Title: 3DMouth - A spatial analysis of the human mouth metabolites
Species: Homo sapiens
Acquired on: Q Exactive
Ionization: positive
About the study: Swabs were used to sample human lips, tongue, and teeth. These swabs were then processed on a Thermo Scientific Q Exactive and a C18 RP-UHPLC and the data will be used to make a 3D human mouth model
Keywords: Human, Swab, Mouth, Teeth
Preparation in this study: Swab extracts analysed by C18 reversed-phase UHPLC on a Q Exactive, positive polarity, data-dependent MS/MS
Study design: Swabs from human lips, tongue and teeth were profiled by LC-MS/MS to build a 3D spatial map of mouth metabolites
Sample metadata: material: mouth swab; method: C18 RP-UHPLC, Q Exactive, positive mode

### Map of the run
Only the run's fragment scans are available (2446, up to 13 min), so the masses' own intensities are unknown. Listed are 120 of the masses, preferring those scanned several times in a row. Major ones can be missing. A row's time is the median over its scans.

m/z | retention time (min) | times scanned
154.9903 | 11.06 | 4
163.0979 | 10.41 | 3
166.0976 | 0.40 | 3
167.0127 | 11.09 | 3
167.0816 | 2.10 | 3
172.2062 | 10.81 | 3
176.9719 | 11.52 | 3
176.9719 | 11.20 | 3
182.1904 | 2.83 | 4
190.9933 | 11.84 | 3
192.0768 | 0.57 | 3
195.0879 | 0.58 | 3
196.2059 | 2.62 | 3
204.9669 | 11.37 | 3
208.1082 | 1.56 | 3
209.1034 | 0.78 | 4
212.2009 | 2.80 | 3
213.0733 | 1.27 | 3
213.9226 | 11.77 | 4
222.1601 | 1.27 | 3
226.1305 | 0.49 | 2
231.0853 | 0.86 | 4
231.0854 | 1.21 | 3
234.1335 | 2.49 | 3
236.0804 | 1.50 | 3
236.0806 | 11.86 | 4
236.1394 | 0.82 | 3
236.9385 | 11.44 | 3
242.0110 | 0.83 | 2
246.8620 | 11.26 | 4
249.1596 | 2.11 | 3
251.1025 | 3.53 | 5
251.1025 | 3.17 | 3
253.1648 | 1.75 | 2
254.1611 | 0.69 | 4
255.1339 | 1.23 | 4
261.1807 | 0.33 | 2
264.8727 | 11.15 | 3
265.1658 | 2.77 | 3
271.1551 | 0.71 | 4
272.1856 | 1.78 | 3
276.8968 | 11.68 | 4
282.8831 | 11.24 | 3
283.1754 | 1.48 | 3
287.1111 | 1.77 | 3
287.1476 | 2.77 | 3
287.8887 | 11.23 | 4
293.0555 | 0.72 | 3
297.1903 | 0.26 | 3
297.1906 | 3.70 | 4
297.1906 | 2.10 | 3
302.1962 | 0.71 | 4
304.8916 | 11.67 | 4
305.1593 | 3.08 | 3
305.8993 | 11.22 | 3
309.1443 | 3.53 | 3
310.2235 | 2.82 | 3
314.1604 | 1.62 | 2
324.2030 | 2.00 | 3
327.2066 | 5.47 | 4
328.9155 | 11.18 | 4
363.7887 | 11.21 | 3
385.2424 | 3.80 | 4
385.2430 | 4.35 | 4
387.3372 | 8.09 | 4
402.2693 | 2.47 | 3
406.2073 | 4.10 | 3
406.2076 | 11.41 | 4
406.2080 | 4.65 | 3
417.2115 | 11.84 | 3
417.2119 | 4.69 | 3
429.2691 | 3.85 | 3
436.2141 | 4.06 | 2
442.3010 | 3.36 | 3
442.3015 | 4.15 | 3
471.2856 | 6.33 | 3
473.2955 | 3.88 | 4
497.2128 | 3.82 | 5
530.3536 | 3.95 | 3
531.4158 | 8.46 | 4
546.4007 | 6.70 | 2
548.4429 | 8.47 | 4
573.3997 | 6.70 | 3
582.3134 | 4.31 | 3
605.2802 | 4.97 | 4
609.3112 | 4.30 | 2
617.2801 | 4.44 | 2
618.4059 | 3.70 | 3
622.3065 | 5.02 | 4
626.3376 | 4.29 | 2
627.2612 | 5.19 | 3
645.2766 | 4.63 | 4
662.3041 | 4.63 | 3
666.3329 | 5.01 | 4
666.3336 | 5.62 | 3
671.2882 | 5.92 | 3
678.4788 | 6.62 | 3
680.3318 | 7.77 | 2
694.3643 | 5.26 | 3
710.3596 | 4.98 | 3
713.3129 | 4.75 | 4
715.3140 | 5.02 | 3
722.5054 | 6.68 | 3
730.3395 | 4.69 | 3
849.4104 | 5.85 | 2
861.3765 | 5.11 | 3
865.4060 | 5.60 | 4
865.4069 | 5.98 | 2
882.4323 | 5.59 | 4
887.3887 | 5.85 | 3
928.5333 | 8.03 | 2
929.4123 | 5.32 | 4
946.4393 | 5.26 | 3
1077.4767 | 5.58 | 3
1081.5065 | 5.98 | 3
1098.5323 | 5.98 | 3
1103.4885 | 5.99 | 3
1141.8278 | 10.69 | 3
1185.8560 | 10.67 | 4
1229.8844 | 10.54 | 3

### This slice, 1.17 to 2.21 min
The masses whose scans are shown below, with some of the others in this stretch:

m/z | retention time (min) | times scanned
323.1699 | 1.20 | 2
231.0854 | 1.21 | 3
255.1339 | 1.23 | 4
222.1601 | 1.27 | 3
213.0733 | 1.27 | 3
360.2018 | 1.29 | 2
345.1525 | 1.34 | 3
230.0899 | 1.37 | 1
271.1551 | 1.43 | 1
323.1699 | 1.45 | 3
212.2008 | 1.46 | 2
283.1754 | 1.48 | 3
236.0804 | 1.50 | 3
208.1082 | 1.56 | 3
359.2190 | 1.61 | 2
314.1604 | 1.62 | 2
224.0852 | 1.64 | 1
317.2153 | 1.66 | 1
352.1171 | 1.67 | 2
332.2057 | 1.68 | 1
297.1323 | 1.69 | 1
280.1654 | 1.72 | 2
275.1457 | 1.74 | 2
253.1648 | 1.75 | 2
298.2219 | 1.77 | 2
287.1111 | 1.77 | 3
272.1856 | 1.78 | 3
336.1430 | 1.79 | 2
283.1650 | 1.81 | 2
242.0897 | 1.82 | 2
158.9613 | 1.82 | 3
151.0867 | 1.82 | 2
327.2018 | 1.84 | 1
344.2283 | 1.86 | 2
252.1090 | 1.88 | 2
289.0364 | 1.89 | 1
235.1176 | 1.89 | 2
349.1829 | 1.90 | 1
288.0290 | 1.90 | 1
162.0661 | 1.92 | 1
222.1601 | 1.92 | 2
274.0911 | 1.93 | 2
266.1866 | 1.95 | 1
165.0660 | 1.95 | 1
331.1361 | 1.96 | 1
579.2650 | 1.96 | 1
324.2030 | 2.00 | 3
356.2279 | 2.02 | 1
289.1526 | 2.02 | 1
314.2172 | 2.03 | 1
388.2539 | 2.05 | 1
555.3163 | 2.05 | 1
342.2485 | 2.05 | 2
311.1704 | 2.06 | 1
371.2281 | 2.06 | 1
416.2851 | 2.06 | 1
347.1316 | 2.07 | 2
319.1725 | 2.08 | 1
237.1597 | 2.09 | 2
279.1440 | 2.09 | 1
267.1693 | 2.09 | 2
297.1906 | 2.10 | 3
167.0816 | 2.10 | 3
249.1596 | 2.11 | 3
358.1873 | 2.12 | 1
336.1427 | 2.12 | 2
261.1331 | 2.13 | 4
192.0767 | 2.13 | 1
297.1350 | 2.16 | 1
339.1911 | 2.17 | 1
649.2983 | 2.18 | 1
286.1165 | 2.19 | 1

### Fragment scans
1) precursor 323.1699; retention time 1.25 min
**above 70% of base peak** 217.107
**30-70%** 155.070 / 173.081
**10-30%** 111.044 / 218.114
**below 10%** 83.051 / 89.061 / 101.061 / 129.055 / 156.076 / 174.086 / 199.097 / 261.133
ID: The ion is C14H27O8+. Likely class: Fatty Acyls.
Fragment ions: 261.133 = C12H21O6+ | 129.055 = C6H9O3+ | 111.044 = C6H7O2+ | 101.061 = C5H9O2+ | 89.061 = C4H9O2+ | 83.051 = C5H7O+

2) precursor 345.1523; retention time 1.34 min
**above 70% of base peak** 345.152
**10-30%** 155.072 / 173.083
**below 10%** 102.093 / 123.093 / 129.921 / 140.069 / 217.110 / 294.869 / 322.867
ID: The ion is C14H26NaO8+. Another ion of the same compound would help confirm this.

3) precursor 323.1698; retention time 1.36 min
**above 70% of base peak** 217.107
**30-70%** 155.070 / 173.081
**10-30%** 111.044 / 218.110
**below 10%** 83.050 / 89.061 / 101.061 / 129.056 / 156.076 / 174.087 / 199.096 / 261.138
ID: The ion is C14H27O8+. Likely class: Fatty Acyls.
Fragment ions: 129.056 = C6H9O3+ | 111.044 = C6H7O2+ | 101.061 = C5H9O2+ | 89.061 = C4H9O2+ | 83.050 = C5H7O+

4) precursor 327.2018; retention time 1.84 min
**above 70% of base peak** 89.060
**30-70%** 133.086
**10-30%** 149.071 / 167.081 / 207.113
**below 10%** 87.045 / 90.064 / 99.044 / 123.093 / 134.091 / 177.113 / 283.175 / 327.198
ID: Best structure, with high confidence: heptaethylene glycol, OCCOCCOCCOCCOCCOCCOCCO (C14H30O8, [M+H]+). Likely class: Organooxygen compounds.
Candidates for C14H30O8 [M+H]+, with the chance of each: heptaethylene glycol, OCCOCCOCCOCCOCCOCCOCCO: 0.96 | other: 0.04
Fragment ions: 283.175 = C12H27O7+ | 177.113 = C8H17O4+ | 99.044 = C5H7O2+ | 89.060 = C4H9O2+ | 87.045 = C4H7O2+

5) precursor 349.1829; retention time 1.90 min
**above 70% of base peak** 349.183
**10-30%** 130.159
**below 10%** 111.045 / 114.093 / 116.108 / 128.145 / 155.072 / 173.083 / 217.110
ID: Elutes with scan 4, and the two masses fit one molecule, C14H30O8, as [M+H]+ there and [M+Na]+ here. The ion is then C14H30NaO8+.

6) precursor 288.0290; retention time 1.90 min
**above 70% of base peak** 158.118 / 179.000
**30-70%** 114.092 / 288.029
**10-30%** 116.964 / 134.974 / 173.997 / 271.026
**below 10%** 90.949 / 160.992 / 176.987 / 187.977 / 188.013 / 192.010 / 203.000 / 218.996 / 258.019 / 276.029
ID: Probably not a sample metabolite as such: iron adduct ion, FeC10H16O6+.

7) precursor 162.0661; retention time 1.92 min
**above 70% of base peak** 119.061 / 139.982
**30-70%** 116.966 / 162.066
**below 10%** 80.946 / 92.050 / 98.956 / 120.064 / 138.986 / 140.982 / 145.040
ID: Ion C8H8N3O+, likely [M+H]+ of C8H7N3O; structure open.

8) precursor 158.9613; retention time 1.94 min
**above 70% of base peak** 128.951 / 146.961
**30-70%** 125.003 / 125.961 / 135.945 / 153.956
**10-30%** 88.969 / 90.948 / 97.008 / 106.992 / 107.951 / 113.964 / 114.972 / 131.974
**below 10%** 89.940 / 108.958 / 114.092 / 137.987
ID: Likely salt cluster ion.

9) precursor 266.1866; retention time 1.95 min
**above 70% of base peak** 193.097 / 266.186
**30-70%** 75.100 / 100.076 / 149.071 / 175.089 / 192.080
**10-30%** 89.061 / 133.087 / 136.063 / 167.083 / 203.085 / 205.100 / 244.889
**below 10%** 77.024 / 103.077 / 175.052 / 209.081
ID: The ion is C14H24N3O2+. A better scan would help confirm this.
Fragment ions: 266.186 = precursor | 193.097 = C10H13N2O2+ | 167.083 = C8H11N2O2+ | 149.071 = C8H9N2O+ | 103.077 = C5H11O2+ | 100.076 = C5H10NO+

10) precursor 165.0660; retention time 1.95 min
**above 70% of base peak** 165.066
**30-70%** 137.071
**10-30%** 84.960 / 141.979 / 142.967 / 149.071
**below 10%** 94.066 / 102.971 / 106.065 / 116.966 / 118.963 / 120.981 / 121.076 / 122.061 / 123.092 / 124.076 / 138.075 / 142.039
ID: Ion formula probably C8H9N2O2+.

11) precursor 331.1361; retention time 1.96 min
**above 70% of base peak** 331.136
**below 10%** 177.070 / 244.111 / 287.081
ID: The ion is C13H24NaO8+. Another ion of the same compound would help confirm this.

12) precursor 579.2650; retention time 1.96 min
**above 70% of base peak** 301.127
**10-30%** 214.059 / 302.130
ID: Ion C26H36N8NaO6+, likely [2M+Na]+ of C13H18N4O3; structure open. Another ion of the same compound would help confirm this.

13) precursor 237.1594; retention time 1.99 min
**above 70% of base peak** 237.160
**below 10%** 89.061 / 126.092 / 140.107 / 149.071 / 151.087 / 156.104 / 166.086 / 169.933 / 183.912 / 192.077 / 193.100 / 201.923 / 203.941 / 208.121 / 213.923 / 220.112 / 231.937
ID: Ion formula probably C13H21N2O2+. A better scan would help confirm this.
Fragment ions: 237.160 = precursor | 166.086 = C9H12NO2+ | 151.087 = C8H11N2O+ | 149.071 = C8H9N2O+ | 140.107 = C8H14NO+ | 126.092 = C7H12NO+

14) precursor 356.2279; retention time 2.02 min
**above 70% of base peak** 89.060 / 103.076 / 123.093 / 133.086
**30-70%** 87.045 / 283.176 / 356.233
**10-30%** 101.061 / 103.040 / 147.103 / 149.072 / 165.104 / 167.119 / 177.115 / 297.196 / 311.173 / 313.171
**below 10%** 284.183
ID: Mass differences fit C2H7N to 311.173. Fragments with one fitting formula: 123.093 C7H11N2+, 89.060 C4H9O2+, 87.045 C4H7O2+.

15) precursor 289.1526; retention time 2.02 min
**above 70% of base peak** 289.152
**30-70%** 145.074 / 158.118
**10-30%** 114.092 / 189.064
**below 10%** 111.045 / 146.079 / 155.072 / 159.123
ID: Ion formula probably C14H22N2NaO3+. Another ion of the same compound would help confirm this.
Fragment ions: 289.152 = precursor | 189.064 = C8H10N2NaO2+ | 158.118 = C8H16NO2+ | 145.074 = C7H10N2Na+ | 114.092 = C6H12NO+ | 111.045 = C6H7O2+

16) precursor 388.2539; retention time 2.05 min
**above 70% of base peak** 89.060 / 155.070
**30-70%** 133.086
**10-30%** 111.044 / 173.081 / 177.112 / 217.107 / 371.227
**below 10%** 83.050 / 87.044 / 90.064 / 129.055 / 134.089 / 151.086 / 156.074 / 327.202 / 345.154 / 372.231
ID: Tentatively Octaethylene glycol, OCCOCCOCCOCCOCCOCCOCCOCCO (C16H34O9, [M+NH4]+). Likely class: Organooxygen compounds.
Candidates for C16H34O9 [M+NH4]+, with the chance of each: Octaethylene glycol, OCCOCCOCCOCCOCCOCCOCCOCCO: 0.54 | other: 0.46
Fragment ions: 371.227 = C16H35O9+ | 177.112 = C8H17O4+ | 129.055 = C6H9O3+ | 111.044 = C6H7O2+ | 89.060 = C4H9O2+ | 83.050 = C5H7O+

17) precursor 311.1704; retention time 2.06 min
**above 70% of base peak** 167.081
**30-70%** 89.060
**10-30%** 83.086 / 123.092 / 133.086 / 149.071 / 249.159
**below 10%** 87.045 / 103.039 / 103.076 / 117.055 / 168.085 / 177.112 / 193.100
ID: Ion formula probably C13H27O8+. Much of the strong signal is not assigned to this ion.

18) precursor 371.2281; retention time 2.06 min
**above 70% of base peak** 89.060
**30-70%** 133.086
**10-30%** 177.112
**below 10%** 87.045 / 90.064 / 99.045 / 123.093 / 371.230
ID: Appears at about the same time as scan 16, and the two masses fit one molecule, C16H34O9, as [M+NH4]+ there and [M+H]+ here. Best structure, with high confidence: Octaethylene glycol, OCCOCCOCCOCCOCCOCCOCCOCCO (C16H34O9, [M+H]+). Likely class: Organooxygen compounds.
Candidates for C16H34O9 [M+H]+, with the chance of each: Octaethylene glycol, OCCOCCOCCOCCOCCOCCOCCOCCO: 0.91 | other: 0.09
Fragment ions: 371.230 = precursor | 177.112 = C8H17O4+ | 99.045 = C5H7O2+ | 89.060 = C4H9O2+ | 87.045 = C4H7O2+

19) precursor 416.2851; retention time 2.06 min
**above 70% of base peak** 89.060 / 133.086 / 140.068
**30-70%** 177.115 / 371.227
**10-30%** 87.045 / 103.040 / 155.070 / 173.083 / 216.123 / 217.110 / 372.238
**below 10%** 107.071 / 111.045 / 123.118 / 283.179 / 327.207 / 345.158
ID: Ion formula probably C18H42NO9+. Likely class: Organooxygen compounds. A better scan would help confirm this.
Fragment ions: 371.227 = C16H35O9+ | 216.123 = C10H18NO4+ | 123.118 = C9H15+ | 111.045 = C6H7O2+ | 107.071 = C4H11O3+ | 103.040 = C4H7O3+ | 89.060 = C4H9O2+ | 87.045 = C4H7O2+

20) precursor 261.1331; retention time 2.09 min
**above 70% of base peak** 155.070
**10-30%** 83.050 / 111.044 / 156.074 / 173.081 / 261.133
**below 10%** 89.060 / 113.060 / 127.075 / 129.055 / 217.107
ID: Probably not a sample metabolite as such: magnesium adduct ion, MgC12H19N3O2+.

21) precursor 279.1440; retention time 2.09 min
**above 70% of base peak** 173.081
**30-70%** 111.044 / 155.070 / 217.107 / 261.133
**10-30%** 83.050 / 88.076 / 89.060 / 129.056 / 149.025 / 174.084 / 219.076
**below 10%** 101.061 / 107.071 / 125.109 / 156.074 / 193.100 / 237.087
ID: Tentatively O=C(CCCCC(=O)OCCOCCO)OCCO or a related isomer (C12H22O7, [M+H]+). Likely class: Fatty Acyls.
Candidates for C12H22O7 [M+H]+, with the chance of each: O=C(CCCCC(=O)OCCOCCO)OCCO: 0.27 | 6-[2-[2-(2-hydroxyethoxy)ethoxy]ethoxy]-6-oxohexanoic acid, O=C(O)CCCCC(=O)OCCOCCOCCO: 0.03 | other: 0.70
Fragment ions: 261.133 = C12H21O6+ | 149.025 = C8H5O3+ | 129.056 = C6H9O3+ | 111.044 = C6H7O2+ | 107.071 = C4H11O3+ | 101.061 = C5H9O2+ | 89.060 = C4H9O2+ | 83.050 = C5H7O+

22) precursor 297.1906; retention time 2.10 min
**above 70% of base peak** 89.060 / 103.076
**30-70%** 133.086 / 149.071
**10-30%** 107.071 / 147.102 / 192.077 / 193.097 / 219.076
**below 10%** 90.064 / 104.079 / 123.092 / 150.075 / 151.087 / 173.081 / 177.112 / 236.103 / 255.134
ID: Ion C13H29O7+, likely [M+H]+ of C13H28O7; structure open. A better scan would help confirm this.
Candidates for C13H28O7 [M+H]+, with the chance of each: hexaethylene glycol monomethyl ether, COCCOCCOCCOCCOCCOCCO: 0.43 | other: 0.57
Fragment ions: 177.112 = C8H17O4+ | 147.102 = C7H15O3+ | 107.071 = C4H11O3+ | 103.076 = C5H11O2+ | 89.060 = C4H9O2+

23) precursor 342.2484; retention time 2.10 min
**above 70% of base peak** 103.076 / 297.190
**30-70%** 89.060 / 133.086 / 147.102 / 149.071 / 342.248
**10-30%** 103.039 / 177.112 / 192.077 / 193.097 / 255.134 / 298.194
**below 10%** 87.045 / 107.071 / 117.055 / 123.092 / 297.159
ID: Ion C15H36NO7+, likely [M+NH4]+ of C15H32O7; structure open. A better scan would help confirm this.
Fragment ions: 342.248 = precursor | 297.190 = C13H29O7+ | 177.112 = C8H17O4+ | 147.102 = C7H15O3+ | 117.055 = C5H9O3+ | 107.071 = C4H11O3+ | 103.076 = C5H11O2+ | 103.039 = C4H7O3+ | 89.060 = C4H9O2+ | 87.045 = C4H7O2+

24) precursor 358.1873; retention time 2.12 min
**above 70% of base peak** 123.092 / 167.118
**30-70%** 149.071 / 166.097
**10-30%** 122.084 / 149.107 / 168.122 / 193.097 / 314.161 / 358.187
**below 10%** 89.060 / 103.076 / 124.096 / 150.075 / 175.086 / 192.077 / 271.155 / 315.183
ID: Ion C18H24N5O3+, likely [M+H]+ of C18H23N5O3; structure open.
Fragment ions: 358.187 = precursor | 315.183 = C17H23N4O2+ | 314.161 = C16H20N5O2+ | 193.097 = C10H13N2O2+ | 175.086 = C10H11N2O+ | 167.118 = C9H15N2O+ | 166.097 = C8H12N3O+ | 149.107 = C9H13N2+ | 149.071 = C8H9N2O+ | 123.092 = C7H11N2+ | 103.076 = C5H11O2+

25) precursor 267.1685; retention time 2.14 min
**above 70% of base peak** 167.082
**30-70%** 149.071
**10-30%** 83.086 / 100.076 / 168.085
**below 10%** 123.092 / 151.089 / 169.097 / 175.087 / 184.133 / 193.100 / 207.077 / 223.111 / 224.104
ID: Ion formula probably C14H23N2O3+.
Fragment ions: 193.100 = C10H13N2O2+ | 169.097 = C8H13N2O2+ | 167.082 = C8H11N2O2+ | 151.089 = C8H11N2O+ | 149.071 = C8H9N2O+ | 123.092 = C7H11N2+ | 100.076 = C5H10NO+ | 83.086 = C6H11+

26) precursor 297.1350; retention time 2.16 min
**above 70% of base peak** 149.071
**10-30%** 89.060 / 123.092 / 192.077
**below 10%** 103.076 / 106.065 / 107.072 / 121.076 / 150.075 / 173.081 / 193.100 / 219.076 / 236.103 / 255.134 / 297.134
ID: Ion formula probably C16H17N4O2+. Another ion of the same compound would help confirm this.
Fragment ions: 297.134 = precursor | 192.077 = C9H10N3O2+ | 149.071 = C8H9N2O+ | 123.092 = C7H11N2+ | 121.076 = C7H9N2+ | 103.076 = C5H11O2+

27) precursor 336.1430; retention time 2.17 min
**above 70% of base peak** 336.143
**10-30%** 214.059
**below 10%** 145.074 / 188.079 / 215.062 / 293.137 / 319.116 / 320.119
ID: Ion C16H19N5NaO2+, likely [M+Na]+ of C16H19N5O2; structure open.
Fragment ions: 336.143 = precursor | 319.116 = C16H16N4NaO2+ | 293.137 = C15H18N4NaO+ | 214.059 = C9H9N3NaO2+ | 188.079 = C8H11N3NaO+

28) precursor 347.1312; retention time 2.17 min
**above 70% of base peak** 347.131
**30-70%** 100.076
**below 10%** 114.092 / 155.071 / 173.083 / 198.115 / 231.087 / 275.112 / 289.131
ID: Ion formula probably C13H24NaO9+. Another ion of the same compound would help confirm this.

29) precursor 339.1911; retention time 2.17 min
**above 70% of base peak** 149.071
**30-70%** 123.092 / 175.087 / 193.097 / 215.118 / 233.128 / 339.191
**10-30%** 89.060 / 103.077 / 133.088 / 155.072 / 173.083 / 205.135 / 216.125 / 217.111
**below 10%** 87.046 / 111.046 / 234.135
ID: Ion C17H27N2O5+, likely [M+H]+ of C17H26N2O5; structure open.
Fragment ions: 339.191 = precursor | 234.135 = C10H20NO5+ | 233.128 = C13H17N2O2+ | 216.125 = C10H18NO4+ | 205.135 = C12H17N2O+ | 193.097 = C10H13N2O2+ | 175.087 = C10H11N2O+ | 149.071 = C8H9N2O+ | 123.092 = C7H11N2+ | 111.046 = C6H7O2+ | 103.077 = C5H11O2+ | 87.046 = C4H7O2+

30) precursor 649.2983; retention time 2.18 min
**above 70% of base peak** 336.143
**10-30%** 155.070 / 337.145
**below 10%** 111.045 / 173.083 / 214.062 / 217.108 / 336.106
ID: Tentative formulas, best first: C35H46NaO10+, score 0.14.

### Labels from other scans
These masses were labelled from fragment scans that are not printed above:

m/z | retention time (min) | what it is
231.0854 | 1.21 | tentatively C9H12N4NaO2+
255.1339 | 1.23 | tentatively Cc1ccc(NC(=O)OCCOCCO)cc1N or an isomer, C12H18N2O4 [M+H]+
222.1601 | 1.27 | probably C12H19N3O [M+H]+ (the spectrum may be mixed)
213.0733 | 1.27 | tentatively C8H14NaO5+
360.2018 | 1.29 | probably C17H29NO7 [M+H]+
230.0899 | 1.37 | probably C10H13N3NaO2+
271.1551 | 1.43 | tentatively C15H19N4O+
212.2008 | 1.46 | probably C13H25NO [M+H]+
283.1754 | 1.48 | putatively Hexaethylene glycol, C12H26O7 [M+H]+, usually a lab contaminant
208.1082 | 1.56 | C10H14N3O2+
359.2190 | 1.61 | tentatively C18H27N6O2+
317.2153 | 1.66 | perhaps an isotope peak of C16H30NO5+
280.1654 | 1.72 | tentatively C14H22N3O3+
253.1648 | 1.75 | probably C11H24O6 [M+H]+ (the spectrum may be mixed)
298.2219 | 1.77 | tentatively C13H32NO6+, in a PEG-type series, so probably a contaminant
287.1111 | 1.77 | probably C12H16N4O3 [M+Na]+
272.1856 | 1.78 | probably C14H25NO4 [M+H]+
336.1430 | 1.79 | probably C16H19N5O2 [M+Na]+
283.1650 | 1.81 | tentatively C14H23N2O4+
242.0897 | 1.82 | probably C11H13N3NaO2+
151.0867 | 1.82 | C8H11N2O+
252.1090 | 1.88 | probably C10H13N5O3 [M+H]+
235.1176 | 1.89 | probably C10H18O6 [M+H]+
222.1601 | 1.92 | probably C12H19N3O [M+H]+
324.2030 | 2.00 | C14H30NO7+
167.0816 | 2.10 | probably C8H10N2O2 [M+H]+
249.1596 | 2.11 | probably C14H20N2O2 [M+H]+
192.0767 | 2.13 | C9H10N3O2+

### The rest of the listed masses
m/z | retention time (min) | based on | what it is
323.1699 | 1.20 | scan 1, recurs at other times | C14H27O8+ (perhaps background, or a peak's tail)
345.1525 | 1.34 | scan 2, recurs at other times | probably C14H26NaO8+ (perhaps background, or a peak's tail)
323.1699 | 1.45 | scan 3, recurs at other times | C14H27O8+ (perhaps background, or a peak's tail)
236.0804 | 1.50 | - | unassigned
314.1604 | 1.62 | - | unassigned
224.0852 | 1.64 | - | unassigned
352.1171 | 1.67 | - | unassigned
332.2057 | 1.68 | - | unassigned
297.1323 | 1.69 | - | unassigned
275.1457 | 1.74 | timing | probably [M+Na]+ of the molecule that gives 253.1648 (C11H24O6)
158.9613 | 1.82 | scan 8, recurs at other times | probably a salt cluster ion (perhaps background, or a peak's tail)
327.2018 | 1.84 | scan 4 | heptaethylene glycol, C14H30O8 [M+H]+, usually a lab contaminant
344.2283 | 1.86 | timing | probably [M+NH4]+ of the molecule that gives 327.2018 (heptaethylene glycol), usually a lab contaminant
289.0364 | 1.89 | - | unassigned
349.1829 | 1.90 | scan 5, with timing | probably [M+Na]+ of the molecule that gives 327.2018 (heptaethylene glycol), usually a lab contaminant
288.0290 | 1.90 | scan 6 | probably an iron adduct ion
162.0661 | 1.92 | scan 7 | probably C8H7N3O [M+H]+
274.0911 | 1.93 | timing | probably [M+Na]+ of the molecule that gives 252.1090 (C10H13N5O3)
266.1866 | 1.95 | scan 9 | probably C14H24N3O2+
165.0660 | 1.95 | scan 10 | tentatively C8H9N2O2+
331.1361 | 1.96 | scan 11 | probably C13H24NaO8+
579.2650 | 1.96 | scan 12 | probably C13H18N4O3 [2M+Na]+
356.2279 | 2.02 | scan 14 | unassigned
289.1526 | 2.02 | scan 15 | tentatively C14H22N2NaO3+
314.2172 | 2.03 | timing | probably [M+NH4]+ of the molecule that gives 297.1906 (C13H28O7)
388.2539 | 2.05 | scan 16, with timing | probably [M+NH4]+ of the molecule that gives 371.2281 (Octaethylene glycol), usually a lab contaminant
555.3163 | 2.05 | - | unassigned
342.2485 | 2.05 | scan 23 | probably C15H32O7 [M+NH4]+, in a PEG-type series, so probably a contaminant
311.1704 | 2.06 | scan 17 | tentatively C13H27O8+ (the spectrum may be mixed)
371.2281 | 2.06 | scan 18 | Octaethylene glycol, C16H34O9 [M+H]+, usually a lab contaminant
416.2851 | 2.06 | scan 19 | tentatively C18H42NO9+
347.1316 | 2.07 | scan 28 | tentatively C13H24NaO9+
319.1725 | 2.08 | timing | probably [M+Na]+ of the molecule that gives 297.1906 (C13H28O7)
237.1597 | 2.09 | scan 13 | tentatively C13H21N2O2+
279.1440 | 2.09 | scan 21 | tentatively O=C(CCCCC(=O)OCCOCCO)OCCO or an isomer, C12H22O7 [M+H]+, usually a lab contaminant
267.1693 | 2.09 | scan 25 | tentatively C14H23N2O3+
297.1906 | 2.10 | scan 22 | probably C13H28O7 [M+H]+
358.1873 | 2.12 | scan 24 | probably C18H23N5O3 [M+H]+
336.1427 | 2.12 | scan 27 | probably C16H19N5O2 [M+Na]+
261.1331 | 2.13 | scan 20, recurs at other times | probably a magnesium adduct ion (perhaps background, or a peak's tail)
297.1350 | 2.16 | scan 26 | tentatively C16H17N4O2+
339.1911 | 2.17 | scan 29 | probably C17H26N2O5 [M+H]+
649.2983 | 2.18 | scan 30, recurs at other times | unassigned (perhaps background, or a peak's tail)
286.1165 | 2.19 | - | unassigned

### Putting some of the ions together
- At 1.75 min, 2 masses probably come from one molecule, C11H24O6: 253.1648 [M+H]+ and 275.1457 [M+Na]+.
- At 1.84 min, 3 masses probably come from one molecule, heptaethylene glycol (C14H30O8), usually a lab contaminant: 327.2018 [M+H]+, 349.1829 [M+Na]+ and 344.2283 [M+NH4]+.
- At 1.88 min, 2 masses probably come from one molecule, C10H13N5O3: 252.1090 [M+H]+ and 274.0911 [M+Na]+.
- At 2.06 min, 2 masses probably come from one molecule, Octaethylene glycol (C16H34O9), usually a lab contaminant: 371.2281 [M+H]+ and 388.2539 [M+NH4]+.
- At 2.10 min, 3 masses probably come from one molecule, C13H28O7: 297.1906 [M+H]+, 319.1725 [M+Na]+ and 314.2172 [M+NH4]+.